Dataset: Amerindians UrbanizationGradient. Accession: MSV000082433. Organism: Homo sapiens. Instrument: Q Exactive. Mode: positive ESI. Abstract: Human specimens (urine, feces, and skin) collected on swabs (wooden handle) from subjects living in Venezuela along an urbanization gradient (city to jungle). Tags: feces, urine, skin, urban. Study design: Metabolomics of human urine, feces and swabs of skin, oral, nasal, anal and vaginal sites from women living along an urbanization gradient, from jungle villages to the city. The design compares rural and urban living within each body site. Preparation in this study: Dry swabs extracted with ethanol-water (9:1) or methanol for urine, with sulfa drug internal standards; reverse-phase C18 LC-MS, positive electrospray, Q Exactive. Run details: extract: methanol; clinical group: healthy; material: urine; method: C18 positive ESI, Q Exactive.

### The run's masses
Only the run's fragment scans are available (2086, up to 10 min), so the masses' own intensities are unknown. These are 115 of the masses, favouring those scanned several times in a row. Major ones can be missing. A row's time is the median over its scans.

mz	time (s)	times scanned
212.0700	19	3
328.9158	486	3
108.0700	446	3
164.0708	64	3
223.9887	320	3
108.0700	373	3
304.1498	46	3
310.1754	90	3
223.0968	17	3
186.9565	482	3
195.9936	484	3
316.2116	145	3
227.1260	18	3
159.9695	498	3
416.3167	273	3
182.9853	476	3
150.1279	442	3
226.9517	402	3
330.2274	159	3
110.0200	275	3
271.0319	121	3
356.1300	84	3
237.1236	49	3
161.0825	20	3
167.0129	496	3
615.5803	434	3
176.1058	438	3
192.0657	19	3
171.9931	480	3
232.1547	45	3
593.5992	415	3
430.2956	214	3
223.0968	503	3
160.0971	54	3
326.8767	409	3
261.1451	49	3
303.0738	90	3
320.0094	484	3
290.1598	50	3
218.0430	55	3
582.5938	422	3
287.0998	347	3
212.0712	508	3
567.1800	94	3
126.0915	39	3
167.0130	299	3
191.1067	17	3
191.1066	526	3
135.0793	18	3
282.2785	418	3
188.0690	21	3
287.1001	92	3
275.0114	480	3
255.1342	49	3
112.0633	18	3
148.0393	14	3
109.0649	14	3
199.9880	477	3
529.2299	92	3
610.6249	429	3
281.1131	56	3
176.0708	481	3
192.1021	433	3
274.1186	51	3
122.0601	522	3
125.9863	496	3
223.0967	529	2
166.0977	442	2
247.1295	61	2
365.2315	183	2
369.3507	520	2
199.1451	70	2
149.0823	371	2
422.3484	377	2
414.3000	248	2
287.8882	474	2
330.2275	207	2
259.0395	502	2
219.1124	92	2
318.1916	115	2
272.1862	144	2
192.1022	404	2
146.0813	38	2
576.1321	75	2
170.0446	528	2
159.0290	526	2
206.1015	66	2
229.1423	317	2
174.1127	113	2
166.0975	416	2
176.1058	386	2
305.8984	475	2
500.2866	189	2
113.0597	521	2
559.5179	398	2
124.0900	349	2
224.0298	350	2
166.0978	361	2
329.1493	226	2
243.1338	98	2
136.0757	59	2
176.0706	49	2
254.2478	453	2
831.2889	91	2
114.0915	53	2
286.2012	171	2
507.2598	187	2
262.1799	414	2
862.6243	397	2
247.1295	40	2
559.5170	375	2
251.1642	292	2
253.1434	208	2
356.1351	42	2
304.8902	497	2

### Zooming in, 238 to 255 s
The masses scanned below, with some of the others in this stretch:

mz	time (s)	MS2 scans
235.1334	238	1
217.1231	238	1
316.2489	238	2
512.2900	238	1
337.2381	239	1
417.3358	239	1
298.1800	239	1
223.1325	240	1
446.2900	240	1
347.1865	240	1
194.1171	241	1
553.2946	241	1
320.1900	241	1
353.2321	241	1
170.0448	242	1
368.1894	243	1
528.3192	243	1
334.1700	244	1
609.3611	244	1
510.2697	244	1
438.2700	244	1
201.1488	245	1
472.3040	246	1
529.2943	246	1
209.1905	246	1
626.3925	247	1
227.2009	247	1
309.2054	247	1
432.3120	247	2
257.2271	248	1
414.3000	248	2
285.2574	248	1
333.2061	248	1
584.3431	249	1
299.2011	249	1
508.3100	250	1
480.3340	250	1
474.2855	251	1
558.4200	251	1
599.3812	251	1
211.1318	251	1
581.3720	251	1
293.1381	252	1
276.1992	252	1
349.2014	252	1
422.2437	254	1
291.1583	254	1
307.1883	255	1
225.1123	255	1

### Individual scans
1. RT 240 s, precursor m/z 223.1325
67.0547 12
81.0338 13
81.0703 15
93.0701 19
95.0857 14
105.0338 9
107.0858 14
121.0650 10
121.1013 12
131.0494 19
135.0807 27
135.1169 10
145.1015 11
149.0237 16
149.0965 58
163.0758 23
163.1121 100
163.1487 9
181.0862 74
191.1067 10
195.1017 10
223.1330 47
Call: The ion is C13H19O3+. (p = 1.00).
Assigned peaks:
  223.1330 C13H19O3+ (precursor)
  195.1017 C11H15O3+
  191.1067 C12H15O2+
  181.0862 C10H13O3+
  163.1121 C11H15O+
  163.0758 C10H11O2+
  149.0965 C10H13O+
  145.1015 C11H13+
  135.1169 C10H15+
  135.0807 C9H11O+
  121.1013 C9H13+
  121.0650 C8H9O+
  107.0858 C8H11+
  105.0338 C7H5O+
  95.0857 C7H11+
  93.0701 C7H9+
  81.0703 C6H9+
  81.0338 C5H5O+
  67.0547 C5H7+

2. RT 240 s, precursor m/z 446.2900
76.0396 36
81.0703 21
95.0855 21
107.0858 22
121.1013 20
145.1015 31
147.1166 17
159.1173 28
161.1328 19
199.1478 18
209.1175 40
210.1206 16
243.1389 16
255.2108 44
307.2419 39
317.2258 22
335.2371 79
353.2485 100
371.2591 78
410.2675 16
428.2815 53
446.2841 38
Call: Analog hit: glycohyocholic acid | CC(CCC(=O)NCC(=O)O)C1CCC2C3C(O)C(O)C4CC(O)CCC4(C)C3CCC12C | [M+H-H2O]+ | delta -2.0157 | -H2. Ion formula C26H40NO5+. The scaffold is a hypothesis.
Assigned peaks:
  428.2815 C26H38NO4+
  410.2675 C26H36NO3+
  371.2591 C24H35O3+
  353.2485 C24H33O2+
  335.2371 C24H31O+
  317.2258 C24H29+
  307.2419 C23H31+
  199.1478 C15H19+
  161.1328 C12H17+
  159.1173 C12H15+
  147.1166 C11H15+
  145.1015 C11H13+
  121.1013 C9H13+
  107.0858 C8H11+
  95.0855 C7H11+
  81.0703 C6H9+
  76.0396 C2H6NO2+

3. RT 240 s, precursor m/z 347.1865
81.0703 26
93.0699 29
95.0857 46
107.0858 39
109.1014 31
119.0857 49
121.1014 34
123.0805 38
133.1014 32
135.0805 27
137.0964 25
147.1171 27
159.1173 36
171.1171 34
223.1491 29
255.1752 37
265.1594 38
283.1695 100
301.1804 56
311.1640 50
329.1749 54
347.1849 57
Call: The ion is C20H27O5+. (p = 0.99).
Assigned peaks:
  347.1849 C20H27O5+ (precursor)
  329.1749 C20H25O4+
  311.1640 C20H23O3+
  301.1804 C19H25O3+
  283.1695 C19H23O2+
  265.1594 C19H21O+
  255.1752 C18H23O+
  223.1491 C17H19+
  171.1171 C13H15+
  159.1173 C12H15+
  147.1171 C11H15+
  137.0964 C9H13O+
  135.0805 C9H11O+
  133.1014 C10H13+
  123.0805 C8H11O+
  121.1014 C9H13+
  119.0857 C9H11+
  109.1014 C8H13+
  107.0858 C8H11+
  95.0857 C7H11+
  93.0699 C7H9+
  81.0703 C6H9+

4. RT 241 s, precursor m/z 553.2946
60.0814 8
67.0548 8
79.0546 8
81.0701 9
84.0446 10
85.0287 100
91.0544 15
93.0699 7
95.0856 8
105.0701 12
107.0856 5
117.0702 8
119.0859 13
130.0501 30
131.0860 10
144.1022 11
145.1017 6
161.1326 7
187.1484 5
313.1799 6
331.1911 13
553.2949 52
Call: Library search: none. Ranked ion formulas (unconfirmed): C28H45N2O7S+ 0.12. Low-mass fragments fit 161.1326 C12H17+, 145.1017 C11H13+, 144.1022 C7H14NO2+, 131.0860 C10H11+, 130.0501 C5H8NO3+, 119.0859 C9H11+, 117.0702 C9H9+, 107.0856 C8H11+, 105.0701 C8H9+, 95.0856 C7H11+, 93.0699 C7H9+, 91.0544 C7H7+, 85.0287 C4H5O2+, 84.0446 C4H6NO+, 81.0701 C6H9+, 79.0546 C6H7+, 67.0548 C5H7+, 60.0814 C3H10N+. Possible markers: 85.0287 (the acylcarnitine marker).

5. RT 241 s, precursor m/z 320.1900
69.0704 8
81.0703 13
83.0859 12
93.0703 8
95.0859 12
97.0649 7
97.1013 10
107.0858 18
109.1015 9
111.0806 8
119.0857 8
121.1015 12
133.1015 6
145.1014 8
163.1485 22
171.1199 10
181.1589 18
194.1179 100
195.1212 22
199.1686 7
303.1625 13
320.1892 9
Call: Ion formula probably C15H30NO4S+. This scan alone may not settle the call. (p = 0.87).
Assigned peaks:
  320.1892 C15H30NO4S+ (precursor)
  303.1625 C15H27O4S+
  199.1686 C12H23O2+
  181.1589 C12H21O+
  171.1199 C10H19S+
  163.1485 C12H19+
  145.1014 C11H13+
  133.1015 C10H13+
  121.1015 C9H13+
  119.0857 C9H11+
  111.0806 C7H11O+
  109.1015 C8H13+
  107.0858 C8H11+
  97.1013 C7H13+
  97.0649 C6H9O+
  95.0859 C7H11+
  93.0703 C7H9+
  83.0859 C6H11+
  81.0703 C6H9+
  69.0704 C5H9+

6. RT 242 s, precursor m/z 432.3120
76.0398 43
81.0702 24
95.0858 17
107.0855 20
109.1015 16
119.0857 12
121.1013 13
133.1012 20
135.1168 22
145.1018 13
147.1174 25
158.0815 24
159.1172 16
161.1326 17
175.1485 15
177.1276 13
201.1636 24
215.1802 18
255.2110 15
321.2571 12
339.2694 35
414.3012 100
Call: [M+H-H2O]+, C26H43NO5, CC(CCC(=O)NCC(=O)O)C1CCC2C3C(O)CC4CC(O)CCC4(C)C3CCC12C, Glycoursodeoxycholic acid [level 2].
Assigned peaks:
  414.3012 C26H40NO3+
  339.2694 C24H35O+
  321.2571 C24H33+
  215.1802 C16H23+
  201.1636 C15H21+
  177.1276 C12H17O+
  175.1485 C13H19+
  161.1326 C12H17+
  159.1172 C12H15+
  158.0815 C7H12NO3+
  147.1174 C11H15+
  145.1018 C11H13+
  135.1168 C10H15+
  133.1012 C10H13+
  121.1013 C9H13+
  119.0857 C9H11+
  109.1015 C8H13+
  107.0855 C8H11+
  95.0858 C7H11+
  81.0702 C6H9+
  76.0398 C2H6NO2+

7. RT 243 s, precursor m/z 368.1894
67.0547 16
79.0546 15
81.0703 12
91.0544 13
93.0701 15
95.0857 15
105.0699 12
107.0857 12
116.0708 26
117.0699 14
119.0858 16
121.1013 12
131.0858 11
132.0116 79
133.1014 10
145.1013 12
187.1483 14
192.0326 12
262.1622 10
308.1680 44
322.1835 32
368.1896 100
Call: C19H30NO4S+; most likely C19H29NO4S as [M+H]+. No structure assigned. (p = 0.91).
Assigned peaks:
  368.1896 C19H30NO4S+ (precursor)
  322.1835 C18H28NO2S+
  308.1680 C17H26NO2S+
  262.1622 C16H24NS+
  192.0326 C6H10NO4S+
  187.1483 C14H19+
  145.1013 C11H13+
  133.1014 C10H13+
  132.0116 C4H6NO2S+
  131.0858 C10H11+
  121.1013 C9H13+
  119.0858 C9H11+
  117.0699 C9H9+
  116.0708 C5H10NO2+
  107.0857 C8H11+
  105.0699 C8H9+
  95.0857 C7H11+
  93.0701 C7H9+
  91.0544 C7H7+
  81.0703 C6H9+
  79.0546 C6H7+
  67.0547 C5H7+

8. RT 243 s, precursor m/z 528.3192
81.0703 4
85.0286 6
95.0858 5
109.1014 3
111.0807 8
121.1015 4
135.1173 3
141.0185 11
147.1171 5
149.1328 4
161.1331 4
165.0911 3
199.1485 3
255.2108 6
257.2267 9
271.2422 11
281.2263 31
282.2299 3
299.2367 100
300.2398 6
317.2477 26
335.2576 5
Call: C27H46NO9+; most likely C27H42O9 as [M+NH4]+. No structure assigned. (p = 0.93).
Assigned peaks:
  335.2576 C21H35O3+
  317.2477 C21H33O2+
  299.2367 C21H31O+
  281.2263 C21H29+
  271.2422 C20H31+
  257.2267 C19H29+
  255.2108 C19H27+
  149.1328 C11H17+
  147.1171 C11H15+
  141.0185 C6H5O4+
  121.1015 C9H13+
  111.0807 C7H11O+
  95.0858 C7H11+
  85.0286 C4H5O2+
  81.0703 C6H9+

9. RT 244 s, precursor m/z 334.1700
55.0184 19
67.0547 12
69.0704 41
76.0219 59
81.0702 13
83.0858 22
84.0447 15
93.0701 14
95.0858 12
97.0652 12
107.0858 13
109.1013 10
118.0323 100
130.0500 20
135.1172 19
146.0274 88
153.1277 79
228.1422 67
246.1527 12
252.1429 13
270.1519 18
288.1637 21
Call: C15H28NO5S+; most likely C15H27NO5S as [M+H]+. No structure assigned. (p = 0.99).
Structure candidates for C15H27NO5S [M+H]+, most likely first:
  CCCCCCCC(CC(=O)O)SCC(NC(C)=O)C(=O)O (in silico), p=0.11
  CCCCCCCC(O)CC(=O)SCC(NC(C)=O)C(=O)O (in silico), p=0.04
  none of these, p=0.85
Assigned peaks:
  288.1637 C14H26NO3S+
  270.1519 C14H24NO2S+
  252.1429 C14H22NOS+
  246.1527 C12H24NO2S+
  228.1422 C12H22NOS+
  153.1277 C10H17O+
  146.0274 C5H8NO2S+
  135.1172 C10H15+
  130.0500 C5H8NO3+
  118.0323 C4H8NOS+
  109.1013 C8H13+
  107.0858 C8H11+
  97.0652 C6H9O+
  95.0858 C7H11+
  93.0701 C7H9+
  84.0447 C4H6NO+
  83.0858 C6H11+
  81.0702 C6H9+
  76.0219 C2H6NS+
  69.0704 C5H9+
  67.0547 C5H7+
  55.0184 C3H3O+

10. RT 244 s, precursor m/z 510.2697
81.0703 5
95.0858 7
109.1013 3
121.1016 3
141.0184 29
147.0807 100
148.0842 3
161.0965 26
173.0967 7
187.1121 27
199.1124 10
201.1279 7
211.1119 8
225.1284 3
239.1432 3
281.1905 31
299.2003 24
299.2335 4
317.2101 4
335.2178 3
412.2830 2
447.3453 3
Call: C26H40NO9+; most likely C26H36O9 as [M+NH4]+. No structure assigned. (p = 0.97).
Assigned peaks:
  299.2003 C20H27O2+
  281.1905 C20H25O+
  211.1119 C15H15O+
  201.1279 C14H17O+
  199.1124 C14H15O+
  187.1121 C13H15O+
  173.0967 C12H13O+
  161.0965 C11H13O+
  147.0807 C10H11O+
  141.0184 C6H5O4+
  95.0858 C7H11+
  81.0703 C6H9+

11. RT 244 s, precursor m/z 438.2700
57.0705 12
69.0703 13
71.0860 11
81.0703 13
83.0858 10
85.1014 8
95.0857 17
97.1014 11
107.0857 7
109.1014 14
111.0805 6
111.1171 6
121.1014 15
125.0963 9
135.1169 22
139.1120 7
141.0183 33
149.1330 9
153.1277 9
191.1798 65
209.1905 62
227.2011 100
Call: C20H40NO9+; most likely C20H36O9 as [M+NH4]+. No structure assigned. (p = 0.99).
Assigned peaks:
  227.2011 C14H27O2+
  209.1905 C14H25O+
  191.1798 C14H23+
  153.1277 C10H17O+
  149.1330 C11H17+
  141.0183 C6H5O4+
  139.1120 C9H15O+
  135.1169 C10H15+
  125.0963 C8H13O+
  121.1014 C9H13+
  111.1171 C8H15+
  111.0805 C7H11O+
  109.1014 C8H13+
  107.0857 C8H11+
  97.1014 C7H13+
  95.0857 C7H11+
  85.1014 C6H13+
  83.0858 C6H11+
  81.0703 C6H9+
  71.0860 C5H11+
  69.0703 C5H9+
  57.0705 C4H9+

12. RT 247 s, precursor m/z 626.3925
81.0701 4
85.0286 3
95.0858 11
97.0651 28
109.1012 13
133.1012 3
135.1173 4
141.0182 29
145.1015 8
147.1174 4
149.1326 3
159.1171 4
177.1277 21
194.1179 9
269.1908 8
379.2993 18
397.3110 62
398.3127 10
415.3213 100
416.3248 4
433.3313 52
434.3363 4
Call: C33H56NO10+; most likely C33H52O10 as [M+NH4]+. No structure assigned. (p = 0.92). Class: Steroids and steroid derivatives.
Assigned peaks:
  433.3313 C27H45O4+
  415.3213 C27H43O3+
  397.3110 C27H41O2+
  269.1908 C19H25O+
  194.1179 C11H16NO2+
  177.1277 C12H17O+
  147.1174 C11H15+
  145.1015 C11H13+
  141.0182 C6H5O4+
  109.1012 C8H13+
  97.0651 C6H9O+
  95.0858 C7H11+

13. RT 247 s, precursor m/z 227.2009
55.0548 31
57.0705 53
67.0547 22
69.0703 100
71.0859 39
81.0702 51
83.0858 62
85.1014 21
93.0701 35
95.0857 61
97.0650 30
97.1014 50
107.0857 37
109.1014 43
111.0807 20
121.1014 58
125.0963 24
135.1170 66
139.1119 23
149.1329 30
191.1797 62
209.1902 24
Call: The ion is C14H27O2+. May be an in-source fragment. (p = 1.00).
Assigned peaks:
  209.1902 C14H25O+
  191.1797 C14H23+
  149.1329 C11H17+
  139.1119 C9H15O+
  125.0963 C8H13O+
  121.1014 C9H13+
  111.0807 C7H11O+
  109.1014 C8H13+
  107.0857 C8H11+
  97.1014 C7H13+
  97.0650 C6H9O+
  95.0857 C7H11+
  93.0701 C7H9+
  85.1014 C6H13+
  83.0858 C6H11+
  81.0702 C6H9+
  71.0859 C5H11+
  69.0703 C5H9+
  67.0547 C5H7+
  57.0705 C4H9+
  55.0548 C4H7+

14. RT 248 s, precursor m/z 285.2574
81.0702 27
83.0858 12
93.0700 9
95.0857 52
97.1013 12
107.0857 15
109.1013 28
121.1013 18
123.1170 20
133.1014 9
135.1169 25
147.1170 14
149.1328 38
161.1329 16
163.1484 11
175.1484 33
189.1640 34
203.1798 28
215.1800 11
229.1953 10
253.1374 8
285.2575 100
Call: The ion is C21H33+. (p = 1.00).
Assigned peaks:
  285.2575 C21H33+ (precursor)
  229.1953 C17H25+
  215.1800 C16H23+
  203.1798 C15H23+
  189.1640 C14H21+
  175.1484 C13H19+
  163.1484 C12H19+
  161.1329 C12H17+
  149.1328 C11H17+
  147.1170 C11H15+
  135.1169 C10H15+
  133.1014 C10H13+
  123.1170 C9H15+
  121.1013 C9H13+
  109.1013 C8H13+
  107.0857 C8H11+
  97.1013 C7H13+
  95.0857 C7H11+
  93.0700 C7H9+
  83.0858 C6H11+
  81.0702 C6H9+

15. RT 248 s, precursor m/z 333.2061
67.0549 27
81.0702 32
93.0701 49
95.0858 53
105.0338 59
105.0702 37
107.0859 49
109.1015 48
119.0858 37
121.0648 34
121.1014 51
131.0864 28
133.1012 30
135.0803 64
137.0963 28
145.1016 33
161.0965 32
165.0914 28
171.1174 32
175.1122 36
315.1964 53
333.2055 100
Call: The ion is C20H29O4+. (p = 1.00).
Assigned peaks:
  333.2055 C20H29O4+ (precursor)
  315.1964 C20H27O3+
  175.1122 C12H15O+
  171.1174 C13H15+
  165.0914 C10H13O2+
  161.0965 C11H13O+
  145.1016 C11H13+
  137.0963 C9H13O+
  135.0803 C9H11O+
  133.1012 C10H13+
  131.0864 C10H11+
  121.1014 C9H13+
  121.0648 C8H9O+
  119.0858 C9H11+
  109.1015 C8H13+
  107.0859 C8H11+
  105.0702 C8H9+
  105.0338 C7H5O+
  95.0858 C7H11+
  93.0701 C7H9+
  81.0702 C6H9+
  67.0549 C5H7+

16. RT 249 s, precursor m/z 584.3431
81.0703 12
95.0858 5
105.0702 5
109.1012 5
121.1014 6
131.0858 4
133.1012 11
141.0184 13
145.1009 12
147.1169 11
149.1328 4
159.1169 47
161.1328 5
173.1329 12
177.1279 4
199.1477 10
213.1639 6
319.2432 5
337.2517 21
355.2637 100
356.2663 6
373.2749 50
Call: C30H50NO10+; most likely C30H46O10 as [M+NH4]+. No structure assigned. (p = 0.94).
Assigned peaks:
  373.2749 C24H37O3+
  355.2637 C24H35O2+
  319.2432 C24H31+
  213.1639 C16H21+
  199.1477 C15H19+
  173.1329 C13H17+
  161.1328 C12H17+
  159.1169 C12H15+
  149.1328 C11H17+
  147.1169 C11H15+
  145.1009 C11H13+
  141.0184 C6H5O4+
  133.1012 C10H13+
  121.1014 C9H13+
  109.1012 C8H13+
  105.0702 C8H9+
  95.0858 C7H11+
  81.0703 C6H9+

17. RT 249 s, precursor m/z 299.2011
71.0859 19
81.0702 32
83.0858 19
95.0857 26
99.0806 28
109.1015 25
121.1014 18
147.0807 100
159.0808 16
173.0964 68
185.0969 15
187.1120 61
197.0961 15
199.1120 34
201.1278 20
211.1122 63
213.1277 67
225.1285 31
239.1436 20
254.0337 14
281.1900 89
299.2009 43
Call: The ion is C20H27O2+. (p = 1.00).
Assigned peaks:
  299.2009 C20H27O2+ (precursor)
  281.1900 C20H25O+
  239.1436 C17H19O+
  225.1285 C16H17O+
  213.1277 C15H17O+
  211.1122 C15H15O+
  201.1278 C14H17O+
  199.1120 C14H15O+
  197.0961 C14H13O+
  187.1120 C13H15O+
  185.0969 C13H13O+
  173.0964 C12H13O+
  159.0808 C11H11O+
  147.0807 C10H11O+
  121.1014 C9H13+
  109.1015 C8H13+
  99.0806 C6H11O+
  95.0857 C7H11+
  83.0858 C6H11+
  81.0702 C6H9+
  71.0859 C5H11+

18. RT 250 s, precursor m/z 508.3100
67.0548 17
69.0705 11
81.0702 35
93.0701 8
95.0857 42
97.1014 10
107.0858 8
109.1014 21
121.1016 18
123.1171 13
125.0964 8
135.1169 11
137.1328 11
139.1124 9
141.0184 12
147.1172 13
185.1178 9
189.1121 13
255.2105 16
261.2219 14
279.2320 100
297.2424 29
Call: C24H46NO10+; most likely C24H42O10 as [M+NH4]+. No structure assigned. (p = 0.96).
Structure candidates for C24H42O10 [M+NH4]+, most likely first:
  12-Hydroxy-13-O-glucuronoside-octadec-9Z-enoate, CCCCCC(O)C(CC=CCCCCCCCC(=O)O)OC1OC(C(=O)O)C(O)C(O)C1O, p=0.11
  12-O-Glucuronoside-13-hydroxyoctadec-9Z-enoate, CCCCCC(OC1OC(C(=O)O)C(O)C(O)C1O)C(O)CC=CCCCCCCCC(=O)O, p=0.11
  9-Hydroxy-10-O-glucuronoside-12Z-octadecenoate, CCCCCC=CCC(OC1OC(C(=O)O)C(O)C(O)C1O)C(O)CCCCCCCC(=O)O, p=0.06
  10-Hydroxy-octadec-12Z-enoate-9-glucuronide, CCCCCC=CCC(O)C(CCCCCCCC(=O)O)OC1OC(C(=O)O)C(O)C(O)C1O, p=0.04
  none of these, p=0.68
Assigned peaks:
  297.2424 C18H33O3+
  279.2320 C18H31O2+
  261.2219 C18H29O+
  255.2105 C19H27+
  189.1121 C9H17O4+
  185.1178 C10H17O3+
  147.1172 C11H15+
  141.0184 C6H5O4+
  139.1124 C9H15O+
  137.1328 C10H17+
  135.1169 C10H15+
  125.0964 C8H13O+
  123.1171 C9H15+
  121.1016 C9H13+
  109.1014 C8H13+
  107.0858 C8H11+
  97.1014 C7H13+
  95.0857 C7H11+
  93.0701 C7H9+
  81.0702 C6H9+
  69.0705 C5H9+
  67.0548 C5H7+

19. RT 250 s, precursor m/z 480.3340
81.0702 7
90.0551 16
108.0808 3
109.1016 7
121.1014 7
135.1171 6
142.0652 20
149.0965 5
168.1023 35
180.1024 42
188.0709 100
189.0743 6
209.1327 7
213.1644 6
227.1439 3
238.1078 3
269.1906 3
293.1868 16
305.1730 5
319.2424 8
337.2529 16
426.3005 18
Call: Likely Ala-CA, CC(NC(=O)CCC(C)C1CCC2C3C(O)CC4CC(O)CCC4(C)C3CC(O)C12C)C(=O)O or a close isomer (C27H45NO6, [M+H]+). This scan alone may not settle the call. (p = 0.75).
Structure candidates for C27H45NO6 [M+H]+, most likely first:
  Ala-CA, CC(NC(=O)CCC(C)C1CCC2C3C(O)CC4CC(O)CCC4(C)C3CC(O)C12C)C(=O)O, p=0.13
  none of these, p=0.87
Assigned peaks:
  426.3005 C27H40NO3+
  337.2529 C24H33O+
  319.2424 C24H31+
  213.1644 C16H21+
  209.1327 C16H17+
  188.0709 C11H10NO2+
  180.1024 C10H14NO2+
  168.1023 C9H14NO2+
  149.0965 C10H13O+
  142.0652 C10H8N+
  135.1171 C10H15+
  121.1014 C9H13+
  109.1016 C8H13+
  90.0551 C3H8NO2+
  81.0702 C6H9+

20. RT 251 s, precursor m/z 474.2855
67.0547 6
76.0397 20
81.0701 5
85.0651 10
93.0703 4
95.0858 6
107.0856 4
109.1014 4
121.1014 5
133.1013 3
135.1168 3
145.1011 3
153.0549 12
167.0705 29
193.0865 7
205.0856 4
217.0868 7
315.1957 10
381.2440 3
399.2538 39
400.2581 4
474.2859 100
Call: Ion formula probably C27H40NO6+. (p = 0.57).
Assigned peaks:
  474.2859 C27H40NO6+ (precursor)
  399.2538 C25H35O4+
  381.2440 C25H33O3+
  315.1957 C20H27O3+
  217.0868 C13H13O3+
  205.0856 C12H13O3+
  193.0865 C11H13O3+
  167.0705 C9H11O3+
  153.0549 C8H9O3+
  145.1011 C11H13+
  135.1168 C10H15+
  133.1013 C10H13+
  121.1014 C9H13+
  109.1014 C8H13+
  107.0856 C8H11+
  95.0858 C7H11+
  93.0703 C7H9+
  85.0651 C5H9O+
  81.0701 C6H9+
  76.0397 C2H6NO2+
  67.0547 C5H7+

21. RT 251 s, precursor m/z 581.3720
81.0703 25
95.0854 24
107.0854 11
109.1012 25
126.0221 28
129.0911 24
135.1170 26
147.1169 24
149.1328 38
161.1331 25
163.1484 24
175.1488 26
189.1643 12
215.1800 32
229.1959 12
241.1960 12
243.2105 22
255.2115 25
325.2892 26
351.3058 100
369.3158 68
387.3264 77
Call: Ion formula probably C32H53O9+. This ion alone may not settle the call. (p = 0.64).
Assigned peaks:
  387.3264 C26H43O2+
  369.3158 C26H41O+
  351.3058 C26H39+
  325.2892 C24H37+
  255.2115 C19H27+
  243.2105 C18H27+
  241.1960 C18H25+
  229.1959 C17H25+
  215.1800 C16H23+
  189.1643 C14H21+
  175.1488 C13H19+
  163.1484 C12H19+
  161.1331 C12H17+
  149.1328 C11H17+
  147.1169 C11H15+
  135.1170 C10H15+
  129.0911 C7H13O2+
  109.1012 C8H13+
  107.0854 C8H11+
  95.0854 C7H11+
  81.0703 C6H9+

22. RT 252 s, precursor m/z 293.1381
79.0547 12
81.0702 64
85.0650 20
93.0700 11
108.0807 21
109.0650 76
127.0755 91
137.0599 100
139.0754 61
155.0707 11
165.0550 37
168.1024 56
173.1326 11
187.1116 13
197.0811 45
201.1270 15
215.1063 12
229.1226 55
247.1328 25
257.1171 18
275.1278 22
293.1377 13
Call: The ion is C16H21O5+. (p = 0.99).
Assigned peaks:
  293.1377 C16H21O5+ (precursor)
  275.1278 C16H19O4+
  257.1171 C16H17O3+
  247.1328 C15H19O3+
  229.1226 C15H17O2+
  215.1063 C14H15O2+
  201.1270 C14H17O+
  197.0811 C10H13O4+
  187.1116 C13H15O+
  173.1326 C13H17+
  165.0550 C9H9O3+
  155.0707 C8H11O3+
  139.0754 C8H11O2+
  137.0599 C8H9O2+
  127.0755 C7H11O2+
  109.0650 C7H9O+
  93.0700 C7H9+
  85.0650 C5H9O+
  81.0702 C6H9+
  79.0547 C6H7+

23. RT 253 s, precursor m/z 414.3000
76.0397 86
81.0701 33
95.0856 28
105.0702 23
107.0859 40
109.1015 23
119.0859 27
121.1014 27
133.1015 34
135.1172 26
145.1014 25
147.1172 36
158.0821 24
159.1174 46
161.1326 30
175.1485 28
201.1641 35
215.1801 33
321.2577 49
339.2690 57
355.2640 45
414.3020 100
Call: Comes out with scan 6, and the two masses fit one molecule, C26H43NO5, as [M+H-H2O]+ there and [M+H-2H2O]+ here. That would make the ion C26H40NO3+.
Assigned peaks:
  414.3020 C26H40NO3+ (precursor)
  355.2640 C24H35O2+
  339.2690 C24H35O+
  321.2577 C24H33+
  215.1801 C16H23+
  201.1641 C15H21+
  175.1485 C13H19+
  161.1326 C12H17+
  159.1174 C12H15+
  158.0821 C7H12NO3+
  147.1172 C11H15+
  145.1014 C11H13+
  135.1172 C10H15+
  133.1015 C10H13+
  121.1014 C9H13+
  119.0859 C9H11+
  109.1015 C8H13+
  107.0859 C8H11+
  105.0702 C8H9+
  95.0856 C7H11+
  81.0701 C6H9+
  76.0397 C2H6NO2+

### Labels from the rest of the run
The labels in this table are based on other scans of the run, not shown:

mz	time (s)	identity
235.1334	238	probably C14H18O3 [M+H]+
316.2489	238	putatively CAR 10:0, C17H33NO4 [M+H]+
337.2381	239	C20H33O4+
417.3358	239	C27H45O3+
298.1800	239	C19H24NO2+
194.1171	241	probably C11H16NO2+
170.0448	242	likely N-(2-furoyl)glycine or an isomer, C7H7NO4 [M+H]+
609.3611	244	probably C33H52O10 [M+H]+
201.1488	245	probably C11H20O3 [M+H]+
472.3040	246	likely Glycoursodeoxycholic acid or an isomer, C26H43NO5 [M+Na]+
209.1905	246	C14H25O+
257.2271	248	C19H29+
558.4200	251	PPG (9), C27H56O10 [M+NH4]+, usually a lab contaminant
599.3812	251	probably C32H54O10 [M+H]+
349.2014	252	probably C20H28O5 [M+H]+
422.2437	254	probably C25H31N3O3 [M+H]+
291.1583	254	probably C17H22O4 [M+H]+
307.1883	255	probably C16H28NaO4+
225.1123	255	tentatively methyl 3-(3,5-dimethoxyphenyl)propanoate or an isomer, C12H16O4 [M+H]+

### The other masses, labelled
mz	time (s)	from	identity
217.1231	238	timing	probably [M+H-H2O]+ of the molecule that gives 235.1334 (C14H18O3)
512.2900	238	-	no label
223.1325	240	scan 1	C13H19O3+
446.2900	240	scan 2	C26H40NO5+
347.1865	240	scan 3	C20H27O5+
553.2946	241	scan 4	no label
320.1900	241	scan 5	tentatively C15H30NO4S+
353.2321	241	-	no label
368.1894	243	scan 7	probably C19H29NO4S [M+H]+
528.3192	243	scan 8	probably C27H42O9 [M+NH4]+
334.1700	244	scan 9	probably C15H27NO5S [M+H]+
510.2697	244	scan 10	probably C26H36O9 [M+NH4]+
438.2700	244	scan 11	probably C20H36O9 [M+NH4]+
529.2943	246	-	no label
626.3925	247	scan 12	probably C33H52O10 [M+NH4]+
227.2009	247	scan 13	C14H27O2+
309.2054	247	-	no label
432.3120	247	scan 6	putatively Glycoursodeoxycholic acid, C26H43NO5 [M+H-H2O]+
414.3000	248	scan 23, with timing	probably [M+H-2H2O]+ of the molecule that gives 432.3120 (putatively Glycoursodeoxycholic acid)
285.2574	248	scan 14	C21H33+
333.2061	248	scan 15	C20H29O4+
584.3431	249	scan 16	probably C30H46O10 [M+NH4]+
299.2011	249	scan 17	C20H27O2+
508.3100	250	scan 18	probably C24H42O10 [M+NH4]+
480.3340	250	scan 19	likely Ala-CA or an isomer, C27H45NO6 [M+H]+
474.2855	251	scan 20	tentatively C27H40NO6+
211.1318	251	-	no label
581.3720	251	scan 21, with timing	probably [M+H-H2O]+ of the molecule that gives 599.3812 (C32H54O10)
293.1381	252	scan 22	C16H21O5+
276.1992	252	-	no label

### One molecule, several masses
- At 238 s, 2 masses probably come from one molecule, C14H18O3: 235.1334 [M+H]+ and 217.1231 [M+H-H2O]+.
- At 247 s, 2 masses probably come from one molecule, putatively Glycoursodeoxycholic acid (C26H43NO5): 432.3120 [M+H-H2O]+ and 414.3000 [M+H-2H2O]+.
- At 251 s, 2 masses probably come from one molecule, C32H54O10: 599.3812 [M+H]+ and 581.3720 [M+H-H2O]+.